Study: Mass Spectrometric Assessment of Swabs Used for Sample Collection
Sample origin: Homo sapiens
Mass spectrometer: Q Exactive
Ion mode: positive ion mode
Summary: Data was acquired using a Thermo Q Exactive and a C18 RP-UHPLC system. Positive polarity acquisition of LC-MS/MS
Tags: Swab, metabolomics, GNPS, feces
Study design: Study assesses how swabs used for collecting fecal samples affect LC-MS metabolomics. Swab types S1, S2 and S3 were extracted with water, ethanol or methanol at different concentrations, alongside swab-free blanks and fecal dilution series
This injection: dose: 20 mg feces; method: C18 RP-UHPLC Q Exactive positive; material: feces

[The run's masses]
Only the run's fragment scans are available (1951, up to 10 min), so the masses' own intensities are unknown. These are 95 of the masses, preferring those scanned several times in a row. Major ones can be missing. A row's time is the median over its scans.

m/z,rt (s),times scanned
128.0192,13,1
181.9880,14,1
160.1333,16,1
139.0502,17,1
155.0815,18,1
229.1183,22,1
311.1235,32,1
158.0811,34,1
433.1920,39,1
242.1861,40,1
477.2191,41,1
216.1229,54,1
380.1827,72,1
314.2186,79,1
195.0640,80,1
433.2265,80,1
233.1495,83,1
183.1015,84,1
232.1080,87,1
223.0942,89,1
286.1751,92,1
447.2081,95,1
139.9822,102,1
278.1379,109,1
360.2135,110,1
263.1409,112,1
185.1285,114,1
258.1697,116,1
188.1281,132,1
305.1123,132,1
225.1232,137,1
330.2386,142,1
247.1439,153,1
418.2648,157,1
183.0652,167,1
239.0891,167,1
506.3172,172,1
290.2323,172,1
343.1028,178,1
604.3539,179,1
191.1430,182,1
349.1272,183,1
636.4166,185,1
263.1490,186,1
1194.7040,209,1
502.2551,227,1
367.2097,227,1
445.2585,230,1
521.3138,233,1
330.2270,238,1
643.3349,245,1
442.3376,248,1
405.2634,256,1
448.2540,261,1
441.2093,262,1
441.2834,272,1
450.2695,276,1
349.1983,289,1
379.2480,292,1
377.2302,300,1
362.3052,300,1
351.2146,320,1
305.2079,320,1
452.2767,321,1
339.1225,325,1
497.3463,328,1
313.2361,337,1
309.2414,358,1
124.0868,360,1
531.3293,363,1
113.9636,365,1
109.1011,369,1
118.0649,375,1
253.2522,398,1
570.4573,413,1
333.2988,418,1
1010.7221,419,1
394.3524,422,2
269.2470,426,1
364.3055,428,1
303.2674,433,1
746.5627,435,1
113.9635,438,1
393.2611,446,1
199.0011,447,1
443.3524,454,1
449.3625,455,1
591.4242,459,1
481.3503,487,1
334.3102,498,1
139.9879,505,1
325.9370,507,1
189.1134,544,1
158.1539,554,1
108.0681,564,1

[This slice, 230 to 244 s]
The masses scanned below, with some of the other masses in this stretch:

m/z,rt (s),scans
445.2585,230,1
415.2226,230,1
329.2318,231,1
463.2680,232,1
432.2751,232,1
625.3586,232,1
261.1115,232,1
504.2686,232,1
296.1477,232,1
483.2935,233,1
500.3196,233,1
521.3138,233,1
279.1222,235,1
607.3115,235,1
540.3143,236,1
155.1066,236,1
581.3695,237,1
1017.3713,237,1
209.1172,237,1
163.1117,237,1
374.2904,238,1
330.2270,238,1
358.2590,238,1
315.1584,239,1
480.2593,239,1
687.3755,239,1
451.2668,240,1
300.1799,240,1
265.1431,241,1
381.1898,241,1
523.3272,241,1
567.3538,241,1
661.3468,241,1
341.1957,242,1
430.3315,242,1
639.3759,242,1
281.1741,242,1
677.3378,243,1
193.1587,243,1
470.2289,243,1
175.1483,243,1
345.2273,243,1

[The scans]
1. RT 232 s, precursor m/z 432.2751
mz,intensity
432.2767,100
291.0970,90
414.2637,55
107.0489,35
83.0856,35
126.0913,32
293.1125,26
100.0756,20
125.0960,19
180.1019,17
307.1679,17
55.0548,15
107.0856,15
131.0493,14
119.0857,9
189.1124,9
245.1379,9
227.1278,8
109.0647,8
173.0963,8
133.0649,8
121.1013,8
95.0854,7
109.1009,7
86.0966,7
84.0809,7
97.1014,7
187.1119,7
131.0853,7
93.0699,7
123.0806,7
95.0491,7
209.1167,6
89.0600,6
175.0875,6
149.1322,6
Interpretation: Tentative composition C25H38NO5+.
Peak assignments:
- 55.0548: C4H7+
- 83.0856: C6H11+
- 84.0809: C5H10N+
- 86.0966: C5H12N+
- 93.0699: C7H9+
- 95.0491: C6H7O+
- 95.0854: C7H11+
- 97.1014: C7H13+
- 100.0756: C5H10NO+
- 107.0489: C7H7O+
- 107.0856: C8H11+
- 109.0647: C7H9O+
- 109.1009: C8H13+
- 119.0857: C9H11+
- 121.1013: C9H13+
- 123.0806: C8H11O+
- 125.0960: C8H13O+
- 126.0913: C7H12NO+
- 131.0493: C9H7O+
- 131.0853: C10H11+
- 133.0649: C9H9O+
- 149.1322: C11H17+
- 173.0963: C12H13O+
- 180.1019: C10H14NO2+
- 187.1119: C13H15O+
- 189.1124: C9H17O4+
- 209.1167: C12H17O3+
- 227.1278: C12H19O4+
- 245.1379: C12H21O5+
- 414.2637: C25H36NO4+ loss of H2O
- 432.2767: C25H38NO5+ (precursor)

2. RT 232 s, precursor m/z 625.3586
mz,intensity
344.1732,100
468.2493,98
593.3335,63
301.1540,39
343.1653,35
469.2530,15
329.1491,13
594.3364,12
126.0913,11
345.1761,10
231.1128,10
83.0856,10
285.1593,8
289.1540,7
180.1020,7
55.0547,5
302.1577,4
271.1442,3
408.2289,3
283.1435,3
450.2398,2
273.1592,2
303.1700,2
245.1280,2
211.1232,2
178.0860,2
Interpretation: Likely formula C34H48N4O7 ([M+H]+, ion C34H49N4O7+).
Peak assignments:
- 55.0547: C4H7+
- 83.0856: C6H11+
- 126.0913: C7H12NO+
- 180.1020: C10H14NO2+
- 231.1128: C13H15N2O2+
- 285.1593: C17H21N2O2+
- 289.1540: C16H21N2O3+
- 301.1540: C17H21N2O3+
- 329.1491: C18H21N2O4+
- 343.1653: C19H23N2O4+
- 344.1732: C19H24N2O4+•
- 468.2493: C26H34N3O5+
- 593.3335: C33H45N4O6+ loss of CH4O

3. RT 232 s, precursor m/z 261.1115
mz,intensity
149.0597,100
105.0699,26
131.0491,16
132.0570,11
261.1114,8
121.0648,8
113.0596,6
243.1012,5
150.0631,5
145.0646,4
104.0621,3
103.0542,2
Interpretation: The ion is C15H17O4+.
Peak assignments:
- 105.0699: C8H9+
- 113.0596: C6H9O2+
- 121.0648: C8H9O+
- 131.0491: C9H7O+
- 132.0570: C9H8O+•
- 145.0646: C10H9O+
- 149.0597: C9H9O2+
- 243.1012: C15H15O3+ loss of H2O
- 261.1114: C15H17O4+ (precursor)

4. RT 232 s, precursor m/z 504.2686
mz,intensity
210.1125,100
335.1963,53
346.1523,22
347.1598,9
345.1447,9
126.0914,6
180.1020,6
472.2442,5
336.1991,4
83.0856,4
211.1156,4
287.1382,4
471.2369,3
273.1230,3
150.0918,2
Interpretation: Candidate ion formulas, none certain: C22H44NNaO8P+, score 0.09.

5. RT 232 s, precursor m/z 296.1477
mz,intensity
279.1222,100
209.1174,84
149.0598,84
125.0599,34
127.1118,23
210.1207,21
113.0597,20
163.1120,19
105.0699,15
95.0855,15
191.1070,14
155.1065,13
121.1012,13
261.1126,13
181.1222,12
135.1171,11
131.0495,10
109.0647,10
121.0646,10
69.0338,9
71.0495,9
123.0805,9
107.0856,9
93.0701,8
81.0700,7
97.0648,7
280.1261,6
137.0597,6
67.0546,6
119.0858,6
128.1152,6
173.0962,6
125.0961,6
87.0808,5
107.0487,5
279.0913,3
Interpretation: Likely formula C15H18O5 ([M+NH4]+, ion C15H22NO5+).
Peak assignments:
- 67.0546: C5H7+
- 69.0338: C4H5O+
- 71.0495: C4H7O+
- 81.0700: C6H9+
- 87.0808: C5H11O+
- 93.0701: C7H9+
- 95.0855: C7H11+
- 97.0648: C6H9O+
- 105.0699: C8H9+
- 107.0487: C7H7O+
- 107.0856: C8H11+
- 109.0647: C7H9O+
- 113.0597: C6H9O2+
- 119.0858: C9H11+
- 121.0646: C8H9O+
- 121.1012: C9H13+
- 123.0805: C8H11O+
- 125.0599: C7H9O2+
- 125.0961: C8H13O+
- 127.1118: C8H15O+
- 131.0495: C9H7O+
- 135.1171: C10H15+
- 137.0597: C8H9O2+
- 149.0598: C9H9O2+
- 155.1065: C9H15O2+
- 163.1120: C11H15O+
- 173.0962: C12H13O+
- 181.1222: C11H17O2+
- 191.1070: C12H15O2+
- 209.1174: C12H17O3+ loss of C3H5NO2
- 261.1126: C15H17O4+ loss of H2O + NH3
- 279.1222: C15H19O5+ loss of NH3

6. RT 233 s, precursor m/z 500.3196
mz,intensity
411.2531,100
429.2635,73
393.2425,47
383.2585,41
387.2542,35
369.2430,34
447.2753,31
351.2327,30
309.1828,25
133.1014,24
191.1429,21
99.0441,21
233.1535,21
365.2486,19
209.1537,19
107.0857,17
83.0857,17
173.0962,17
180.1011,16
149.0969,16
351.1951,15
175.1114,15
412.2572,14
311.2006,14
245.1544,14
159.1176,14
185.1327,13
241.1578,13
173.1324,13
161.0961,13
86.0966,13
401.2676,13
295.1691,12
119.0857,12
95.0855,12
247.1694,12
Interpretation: Likely formula C26H42O8 ([M+NH4]+, ion C26H46NO8+).
Peak assignments:
- 83.0857: C6H11+
- 95.0855: C7H11+
- 99.0441: C5H7O2+
- 107.0857: C8H11+
- 119.0857: C9H11+
- 133.1014: C10H13+
- 149.0969: C10H13O+
- 159.1176: C12H15+
- 161.0961: C11H13O+
- 173.0962: C12H13O+
- 173.1324: C13H17+
- 175.1114: C12H15O+
- 180.1011: C10H14NO2+
- 185.1327: C14H17+
- 191.1429: C13H19O+
- 209.1537: C13H21O2+
- 233.1535: C15H21O2+
- 241.1578: C17H21O+
- 245.1544: C16H21O2+
- 247.1694: C16H23O2+
- 351.2327: C24H31O2+
- 365.2486: C25H33O2+
- 369.2430: C24H33O3+
- 383.2585: C25H35O3+
- 387.2542: C24H35O4+
- 401.2676: C25H37O4+
- 411.2531: C26H35O4+
- 429.2635: C26H37O5+
- 447.2753: C26H39O6+ loss of 2 H2O + NH3

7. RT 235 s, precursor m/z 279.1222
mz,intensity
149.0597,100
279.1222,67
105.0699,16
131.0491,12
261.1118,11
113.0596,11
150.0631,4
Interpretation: Appears at about the same time as scan 5, and together they fit one molecule, C15H18O5, as [M+NH4]+ there and [M+H]+ here. The ion is then C15H19O5+.
Peak assignments:
- 105.0699: C8H9+
- 113.0596: C6H9O2+
- 131.0491: C9H7O+
- 149.0597: C9H9O2+
- 261.1118: C15H17O4+ loss of H2O
- 279.1222: C15H19O5+ (precursor)

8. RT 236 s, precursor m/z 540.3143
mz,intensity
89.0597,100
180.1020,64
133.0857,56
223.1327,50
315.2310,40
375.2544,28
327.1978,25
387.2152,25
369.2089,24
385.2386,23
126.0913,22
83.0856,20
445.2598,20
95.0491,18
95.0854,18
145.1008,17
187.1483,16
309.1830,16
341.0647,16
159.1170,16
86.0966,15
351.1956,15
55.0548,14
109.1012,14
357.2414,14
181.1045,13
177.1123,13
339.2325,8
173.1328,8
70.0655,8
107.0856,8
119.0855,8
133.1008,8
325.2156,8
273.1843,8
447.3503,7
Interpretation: Low-mass fragments fit 173.1328 C13H17+, 159.1170 C12H15+, 145.1008 C11H13+, 133.1008 C10H13+, 119.0855 C9H11+, 109.1012 C8H13+, 107.0856 C8H11+, 95.0854 C7H11+, 89.0597 C4H9O2+, 86.0966 C5H12N+, 83.0856 C6H11+, 70.0655 C4H8N+, 55.0548 C4H7+. Possible markers: 89.0597 (polyethylene glycol unit), 86.0966 (leucine or isoleucine immonium).

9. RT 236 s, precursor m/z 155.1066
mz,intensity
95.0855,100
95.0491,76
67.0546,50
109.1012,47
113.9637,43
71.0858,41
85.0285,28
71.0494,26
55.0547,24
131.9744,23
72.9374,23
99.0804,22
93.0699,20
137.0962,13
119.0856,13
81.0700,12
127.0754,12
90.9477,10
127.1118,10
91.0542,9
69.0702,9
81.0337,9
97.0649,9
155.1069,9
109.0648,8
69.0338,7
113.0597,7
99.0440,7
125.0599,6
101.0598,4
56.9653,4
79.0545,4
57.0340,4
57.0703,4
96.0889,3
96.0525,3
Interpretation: The ion is C9H15O2+.
Peak assignments:
- 55.0547: C4H7+
- 57.0340: C3H5O+ loss of C6H10O
- 67.0546: C5H7+ loss of C4H8O2
- 69.0338: C4H5O+ loss of C5H10O
- 69.0702: C5H9+ loss of C4H6O2
- 71.0494: C4H7O+ loss of C5H8O
- 71.0858: C5H11+ loss of C4H4O2
- 79.0545: C6H7+ loss of C3H8O2
- 81.0337: C5H5O+ loss of C4H10O
- 81.0700: C6H9+ loss of C3H6O2
- 85.0285: C4H5O2+ loss of C5H10
- 91.0542: C7H7+
- 93.0699: C7H9+ loss of C2H6O2
- 95.0491: C6H7O+ loss of C3H8O
- 95.0855: C7H11+ loss of C2H4O2
- 97.0649: C6H9O+ loss of C3H6O
- 99.0440: C5H7O2+ loss of C4H8
- 99.0804: C6H11O+ loss of C3H4O
- 101.0598: C5H9O2+ loss of C4H6
- 109.0648: C7H9O+ loss of C2H6O
- 109.1012: C8H13+ loss of CH2O2
- 113.0597: C6H9O2+ loss of C3H6
- 119.0856: C9H11+ loss of 2 H2O
- 125.0599: C7H9O2+ loss of C2H6
- 127.0754: C7H11O2+ loss of C2H4
- 127.1118: C8H15O+ loss of CO
- 137.0962: C9H13O+ loss of H2O
- 155.1069: C9H15O2+ (precursor)

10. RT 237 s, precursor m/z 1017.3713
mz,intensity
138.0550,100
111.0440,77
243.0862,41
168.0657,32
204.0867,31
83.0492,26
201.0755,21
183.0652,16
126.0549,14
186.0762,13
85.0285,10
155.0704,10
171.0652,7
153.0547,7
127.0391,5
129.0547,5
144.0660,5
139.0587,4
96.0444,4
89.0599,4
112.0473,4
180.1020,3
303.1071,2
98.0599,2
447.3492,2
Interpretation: Low-mass fragments fit 153.0547 C8H9O3+, 127.0391 C6H7O3+, 85.0285 C4H5O2+.

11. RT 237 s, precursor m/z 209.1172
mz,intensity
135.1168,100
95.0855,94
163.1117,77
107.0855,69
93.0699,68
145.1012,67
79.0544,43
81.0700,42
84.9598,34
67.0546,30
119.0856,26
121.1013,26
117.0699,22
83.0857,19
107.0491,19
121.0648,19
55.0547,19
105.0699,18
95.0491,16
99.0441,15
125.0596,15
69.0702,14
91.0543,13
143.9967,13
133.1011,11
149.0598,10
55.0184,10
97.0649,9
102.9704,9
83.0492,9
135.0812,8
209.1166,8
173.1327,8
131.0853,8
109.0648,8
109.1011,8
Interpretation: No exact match. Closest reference: Dihydroactinidiolide, CC1(C)CCCC2(C)OC(=O)C=C12 ([M+H]+ 181.1223), shifted by +27.9949 (+CO). Likely C12H16O3, observed as [M+H]+. The scaffold is a hypothesis.
Peak assignments:
- 55.0184: C3H3O+
- 55.0547: C4H7+
- 67.0546: C5H7+
- 69.0702: C5H9+
- 79.0544: C6H7+
- 81.0700: C6H9+
- 83.0492: C5H7O+
- 91.0543: C7H7+
- 93.0699: C7H9+
- 95.0491: C6H7O+
- 95.0855: C7H11+
- 97.0649: C6H9O+
- 105.0699: C8H9+
- 107.0491: C7H7O+
- 107.0855: C8H11+
- 109.0648: C7H9O+
- 109.1011: C8H13+
- 117.0699: C9H9+ loss of C3H8O3
- 119.0856: C9H11+ loss of C3H6O3
- 121.0648: C8H9O+ loss of C4H8O2
- 121.1013: C9H13+ loss of C3H4O3
- 125.0596: C7H9O2+ loss of C5H8O
- 135.0812: C9H11O+ loss of C3H6O2
- 135.1168: C10H15+ loss of C2H2O3
- 145.1012: C11H13+ loss of CH2O2 + H2O
- 149.0598: C9H9O2+ loss of C3H8O
- 163.1117: C11H15O+ loss of CH2O2
- 209.1166: C12H17O3+ (precursor)

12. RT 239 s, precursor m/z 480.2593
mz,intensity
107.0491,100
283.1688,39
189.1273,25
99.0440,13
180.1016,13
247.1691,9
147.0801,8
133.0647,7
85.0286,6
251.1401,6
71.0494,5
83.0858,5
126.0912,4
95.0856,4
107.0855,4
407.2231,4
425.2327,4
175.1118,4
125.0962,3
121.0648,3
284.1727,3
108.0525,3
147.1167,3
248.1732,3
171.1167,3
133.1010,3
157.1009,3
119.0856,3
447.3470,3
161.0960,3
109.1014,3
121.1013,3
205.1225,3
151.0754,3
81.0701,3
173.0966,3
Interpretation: Level 3: C25H34O8 | [M+NH4]+ | 2-[1,7-bis(4-hydroxyphenyl)heptan-3-yloxy]-6-(hydroxymethyl)oxane-3,4,5-triol or isomer | OCC1OC(OC(CCCCc2ccc(O)cc2)CCc2ccc(O)cc2)C(O)C(O)C1O.
Peak assignments:
- 85.0286: C4H5O2+
- 107.0491: C7H7O+
- 133.0647: C9H9O+
- 147.0801: C10H11O+
- 189.1273: C13H17O+
- 283.1688: C19H23O2+

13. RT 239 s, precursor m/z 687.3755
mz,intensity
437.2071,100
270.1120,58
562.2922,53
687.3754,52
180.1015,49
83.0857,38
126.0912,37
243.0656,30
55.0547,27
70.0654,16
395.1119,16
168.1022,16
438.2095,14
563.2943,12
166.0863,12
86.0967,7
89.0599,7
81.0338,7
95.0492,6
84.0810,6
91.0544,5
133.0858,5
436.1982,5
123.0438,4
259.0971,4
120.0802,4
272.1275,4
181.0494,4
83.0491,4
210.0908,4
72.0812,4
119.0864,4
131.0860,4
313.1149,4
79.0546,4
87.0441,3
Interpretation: Low-mass fragments fit 91.0544 C7H7+, 89.0599 C4H9O2+, 86.0967 C5H12N+, 84.0810 C5H10N+, 83.0857 C6H11+, 81.0338 C5H5O+, 70.0654 C4H8N+, 55.0547 C4H7+. Possible markers: 70.0654 (proline immonium).

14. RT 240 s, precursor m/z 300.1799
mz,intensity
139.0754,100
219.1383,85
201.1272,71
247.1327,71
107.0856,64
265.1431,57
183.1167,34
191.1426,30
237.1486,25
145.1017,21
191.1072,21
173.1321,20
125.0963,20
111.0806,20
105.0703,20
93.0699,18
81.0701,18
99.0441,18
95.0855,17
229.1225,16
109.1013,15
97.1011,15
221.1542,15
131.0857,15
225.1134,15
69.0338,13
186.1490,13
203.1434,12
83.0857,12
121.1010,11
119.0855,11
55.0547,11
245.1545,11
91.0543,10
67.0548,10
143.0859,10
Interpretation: Likely formula C15H22O5 ([M+NH4]+, ion C15H26NO5+).
Peak assignments:
- 55.0547: C4H7+
- 67.0548: C5H7+
- 69.0338: C4H5O+
- 81.0701: C6H9+
- 83.0857: C6H11+
- 91.0543: C7H7+
- 93.0699: C7H9+
- 95.0855: C7H11+
- 97.1011: C7H13+
- 99.0441: C5H7O2+
- 105.0703: C8H9+
- 107.0856: C8H11+
- 109.1013: C8H13+
- 111.0806: C7H11O+
- 119.0855: C9H11+
- 121.1010: C9H13+
- 125.0963: C8H13O+
- 131.0857: C10H11+
- 139.0754: C8H11O2+
- 143.0859: C11H11+
- 145.1017: C11H13+
- 173.1321: C13H17+
- 183.1167: C14H15+
- 186.1490: C10H20NO2+
- 191.1072: C12H15O2+
- 191.1426: C13H19O+
- 201.1272: C14H17O+
- 203.1434: C14H19O+
- 219.1383: C14H19O2+
- 221.1542: C14H21O2+ loss of CH5NO3
- 225.1134: C12H17O4+ loss of C3H9NO
- 229.1225: C15H17O2+
- 237.1486: C14H21O3+ loss of CH5NO2
- 247.1327: C15H19O3+ loss of 2 H2O + NH3
- 265.1431: C15H21O4+ loss of H2O + NH3

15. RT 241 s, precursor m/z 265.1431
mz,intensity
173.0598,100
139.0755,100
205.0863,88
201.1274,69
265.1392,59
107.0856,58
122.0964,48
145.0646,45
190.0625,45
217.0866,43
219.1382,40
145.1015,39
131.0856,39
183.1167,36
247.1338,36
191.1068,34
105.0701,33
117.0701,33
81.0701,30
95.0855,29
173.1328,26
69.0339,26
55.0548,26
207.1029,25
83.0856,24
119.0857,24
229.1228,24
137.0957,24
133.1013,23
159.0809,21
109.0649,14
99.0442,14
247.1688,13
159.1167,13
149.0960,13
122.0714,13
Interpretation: Comes out with scan 14, and the two masses fit one molecule, C15H22O5, as [M+NH4]+ there and [M+H-H2O]+ here. From this scan alone: Losses from the precursor: H2O to 247.1338, CH2O2 to 219.1382, CH2O2 + H2O to 201.1274, C6H10O4 to 119.0857. Low-mass fragments fit 173.1328 C13H17+, 159.1167 C12H15+, 145.1015 C11H13+, 133.1013 C10H13+, 131.0856 C10H11+, 122.0964 C8H12N+, 119.0857 C9H11+, 117.0701 C9H9+, 107.0856 C8H11+, 105.0701 C8H9+, 99.0442 C5H7O2+, 95.0855 C7H11+, 83.0856 C6H11+, 81.0701 C6H9+, 69.0339 C4H5O+, 55.0548 C4H7+.

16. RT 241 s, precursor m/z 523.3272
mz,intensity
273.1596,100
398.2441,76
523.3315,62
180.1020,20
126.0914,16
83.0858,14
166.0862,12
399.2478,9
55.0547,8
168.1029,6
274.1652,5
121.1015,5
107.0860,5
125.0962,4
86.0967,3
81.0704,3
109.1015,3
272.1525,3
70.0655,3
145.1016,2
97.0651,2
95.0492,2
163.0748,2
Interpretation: Low-mass fragments fit 168.1029 C9H14NO2+, 121.1015 C9H13+, 83.0858 C6H11+, 55.0547 C4H7+.

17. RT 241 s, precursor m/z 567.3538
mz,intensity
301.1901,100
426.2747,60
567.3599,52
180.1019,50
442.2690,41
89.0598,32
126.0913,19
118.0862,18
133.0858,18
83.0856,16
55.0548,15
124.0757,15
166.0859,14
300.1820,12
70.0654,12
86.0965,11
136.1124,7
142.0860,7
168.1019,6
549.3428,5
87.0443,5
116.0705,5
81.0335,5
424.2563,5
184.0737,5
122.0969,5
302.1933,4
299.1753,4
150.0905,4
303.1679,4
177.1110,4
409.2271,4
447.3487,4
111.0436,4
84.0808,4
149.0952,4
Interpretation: Low-mass fragments fit 136.1124 C9H14N+, 118.0862 C5H12NO2+, 116.0705 C5H10NO2+, 89.0598 C4H9O2+, 87.0443 C4H7O2+, 86.0965 C5H12N+, 83.0856 C6H11+, 70.0654 C4H8N+, 55.0548 C4H7+. Possible markers: 89.0598 (polyethylene glycol unit).

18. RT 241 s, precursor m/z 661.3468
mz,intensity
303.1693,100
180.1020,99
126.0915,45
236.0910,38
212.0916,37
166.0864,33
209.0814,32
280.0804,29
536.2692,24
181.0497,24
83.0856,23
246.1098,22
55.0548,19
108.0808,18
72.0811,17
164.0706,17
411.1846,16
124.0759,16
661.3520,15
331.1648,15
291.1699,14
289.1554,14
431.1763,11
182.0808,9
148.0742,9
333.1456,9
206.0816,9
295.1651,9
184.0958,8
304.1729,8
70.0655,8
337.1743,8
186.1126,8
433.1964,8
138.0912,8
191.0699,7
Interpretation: Tentative composition C33H49N4O10+.
Peak assignments:
- 55.0548: C4H7+
- 70.0655: C4H8N+
- 72.0811: C4H10N+
- 83.0856: C6H11+
- 108.0808: C7H10N+
- 124.0759: C7H10NO+
- 126.0915: C7H12NO+
- 138.0912: C8H12NO+
- 164.0706: C9H10NO2+
- 166.0864: C9H12NO2+
- 180.1020: C10H14NO2+
- 181.0497: C9H9O4+
- 182.0808: C9H12NO3+
- 186.1126: C9H16NO3+
- 191.0699: C11H11O3+
- 206.0816: C11H12NO3+
- 212.0916: C10H14NO4+
- 236.0910: C12H14NO4+
- 289.1554: C16H21N2O3+
- 291.1699: C16H23N2O3+
- 295.1651: C15H23N2O4+
- 303.1693: C17H23N2O3+
- 331.1648: C18H23N2O4+
- 333.1456: C17H21N2O5+
- 337.1743: C17H25N2O5+
- 431.1763: C17H27N4O9+
- 433.1964: C22H29N2O7+
- 661.3520: C33H49N4O10+ (precursor)

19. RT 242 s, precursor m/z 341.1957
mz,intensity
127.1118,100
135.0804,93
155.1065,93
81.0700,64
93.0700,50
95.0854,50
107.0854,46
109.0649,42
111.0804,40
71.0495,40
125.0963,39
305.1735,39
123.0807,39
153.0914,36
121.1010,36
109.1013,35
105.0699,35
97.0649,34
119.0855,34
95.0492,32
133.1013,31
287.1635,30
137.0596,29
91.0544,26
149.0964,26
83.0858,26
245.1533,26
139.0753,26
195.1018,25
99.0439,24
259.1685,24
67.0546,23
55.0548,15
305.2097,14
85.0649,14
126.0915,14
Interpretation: The ion is C18H29O6+.
Peak assignments:
- 55.0548: C4H7+
- 67.0546: C5H7+
- 71.0495: C4H7O+
- 81.0700: C6H9+
- 83.0858: C6H11+
- 85.0649: C5H9O+
- 91.0544: C7H7+
- 93.0700: C7H9+
- 95.0492: C6H7O+
- 95.0854: C7H11+
- 97.0649: C6H9O+
- 99.0439: C5H7O2+
- 105.0699: C8H9+
- 107.0854: C8H11+
- 109.0649: C7H9O+
- 109.1013: C8H13+
- 111.0804: C7H11O+
- 119.0855: C9H11+
- 121.1010: C9H13+
- 123.0807: C8H11O+
- 125.0963: C8H13O+
- 127.1118: C8H15O+
- 133.1013: C10H13+
- 135.0804: C9H11O+
- 137.0596: C8H9O2+
- 139.0753: C8H11O2+
- 149.0964: C10H13O+
- 153.0914: C9H13O2+
- 155.1065: C9H15O2+
- 195.1018: C11H15O3+
- 245.1533: C16H21O2+
- 259.1685: C17H23O2+
- 287.1635: C18H23O3+ loss of 3 H2O
- 305.1735: C18H25O4+ loss of 2 H2O

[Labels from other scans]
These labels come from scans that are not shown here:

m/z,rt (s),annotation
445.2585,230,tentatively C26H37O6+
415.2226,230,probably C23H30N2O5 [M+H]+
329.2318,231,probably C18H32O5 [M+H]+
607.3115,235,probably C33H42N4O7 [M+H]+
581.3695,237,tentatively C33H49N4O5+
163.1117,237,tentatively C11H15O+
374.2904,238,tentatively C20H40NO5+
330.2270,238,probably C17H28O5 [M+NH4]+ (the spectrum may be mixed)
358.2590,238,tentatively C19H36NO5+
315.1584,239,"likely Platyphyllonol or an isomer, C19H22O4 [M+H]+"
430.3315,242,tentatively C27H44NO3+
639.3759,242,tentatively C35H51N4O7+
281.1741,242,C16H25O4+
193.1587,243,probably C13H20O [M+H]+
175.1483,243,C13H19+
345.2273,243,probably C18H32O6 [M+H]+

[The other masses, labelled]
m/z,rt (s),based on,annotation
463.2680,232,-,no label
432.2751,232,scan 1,tentatively C25H38NO5+
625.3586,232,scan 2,probably C34H48N4O7 [M+H]+
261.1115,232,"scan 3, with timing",probably [M+H-H2O]+ of the molecule that gives 296.1477 (C15H18O5)
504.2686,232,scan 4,no label
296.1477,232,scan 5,probably C15H18O5 [M+NH4]+
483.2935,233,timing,probably [M+H]+ of the molecule that gives 500.3196 (C26H42O8)
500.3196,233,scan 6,probably C26H42O8 [M+NH4]+
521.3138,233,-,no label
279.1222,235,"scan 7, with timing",probably [M+H]+ of the molecule that gives 296.1477 (C15H18O5)
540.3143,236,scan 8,no label
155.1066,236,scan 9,C9H15O2+
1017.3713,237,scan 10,no label
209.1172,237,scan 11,probably C12H16O3 [M+H]+
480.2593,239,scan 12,"tentatively 2-[1,7-bis(4-hydroxyphenyl)heptan-3-yloxy]-6-(hydroxymethyl)oxane-3,4,5-triol or an isomer, C25H34O8 [M+NH4]+"
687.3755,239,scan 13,no label
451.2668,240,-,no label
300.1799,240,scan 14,probably C15H22O5 [M+NH4]+
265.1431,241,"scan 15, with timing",probably [M+H-H2O]+ of the molecule that gives 300.1799 (C15H22O5)
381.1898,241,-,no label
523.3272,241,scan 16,no label
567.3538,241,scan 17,no label
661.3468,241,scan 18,tentatively C33H49N4O10+
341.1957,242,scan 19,C18H29O6+
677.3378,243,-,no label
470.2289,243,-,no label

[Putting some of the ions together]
- At 232 s, 3 masses probably come from one molecule, C15H18O5: 296.1477 [M+NH4]+, 279.1222 [M+H]+ and 261.1115 [M+H-H2O]+.
- At 233 s, 2 masses probably come from one molecule, C26H42O8: 500.3196 [M+NH4]+ and 483.2935 [M+H]+.
- At 240 s, 2 masses probably come from one molecule, C15H22O5: 300.1799 [M+NH4]+ and 265.1431 [M+H-H2O]+.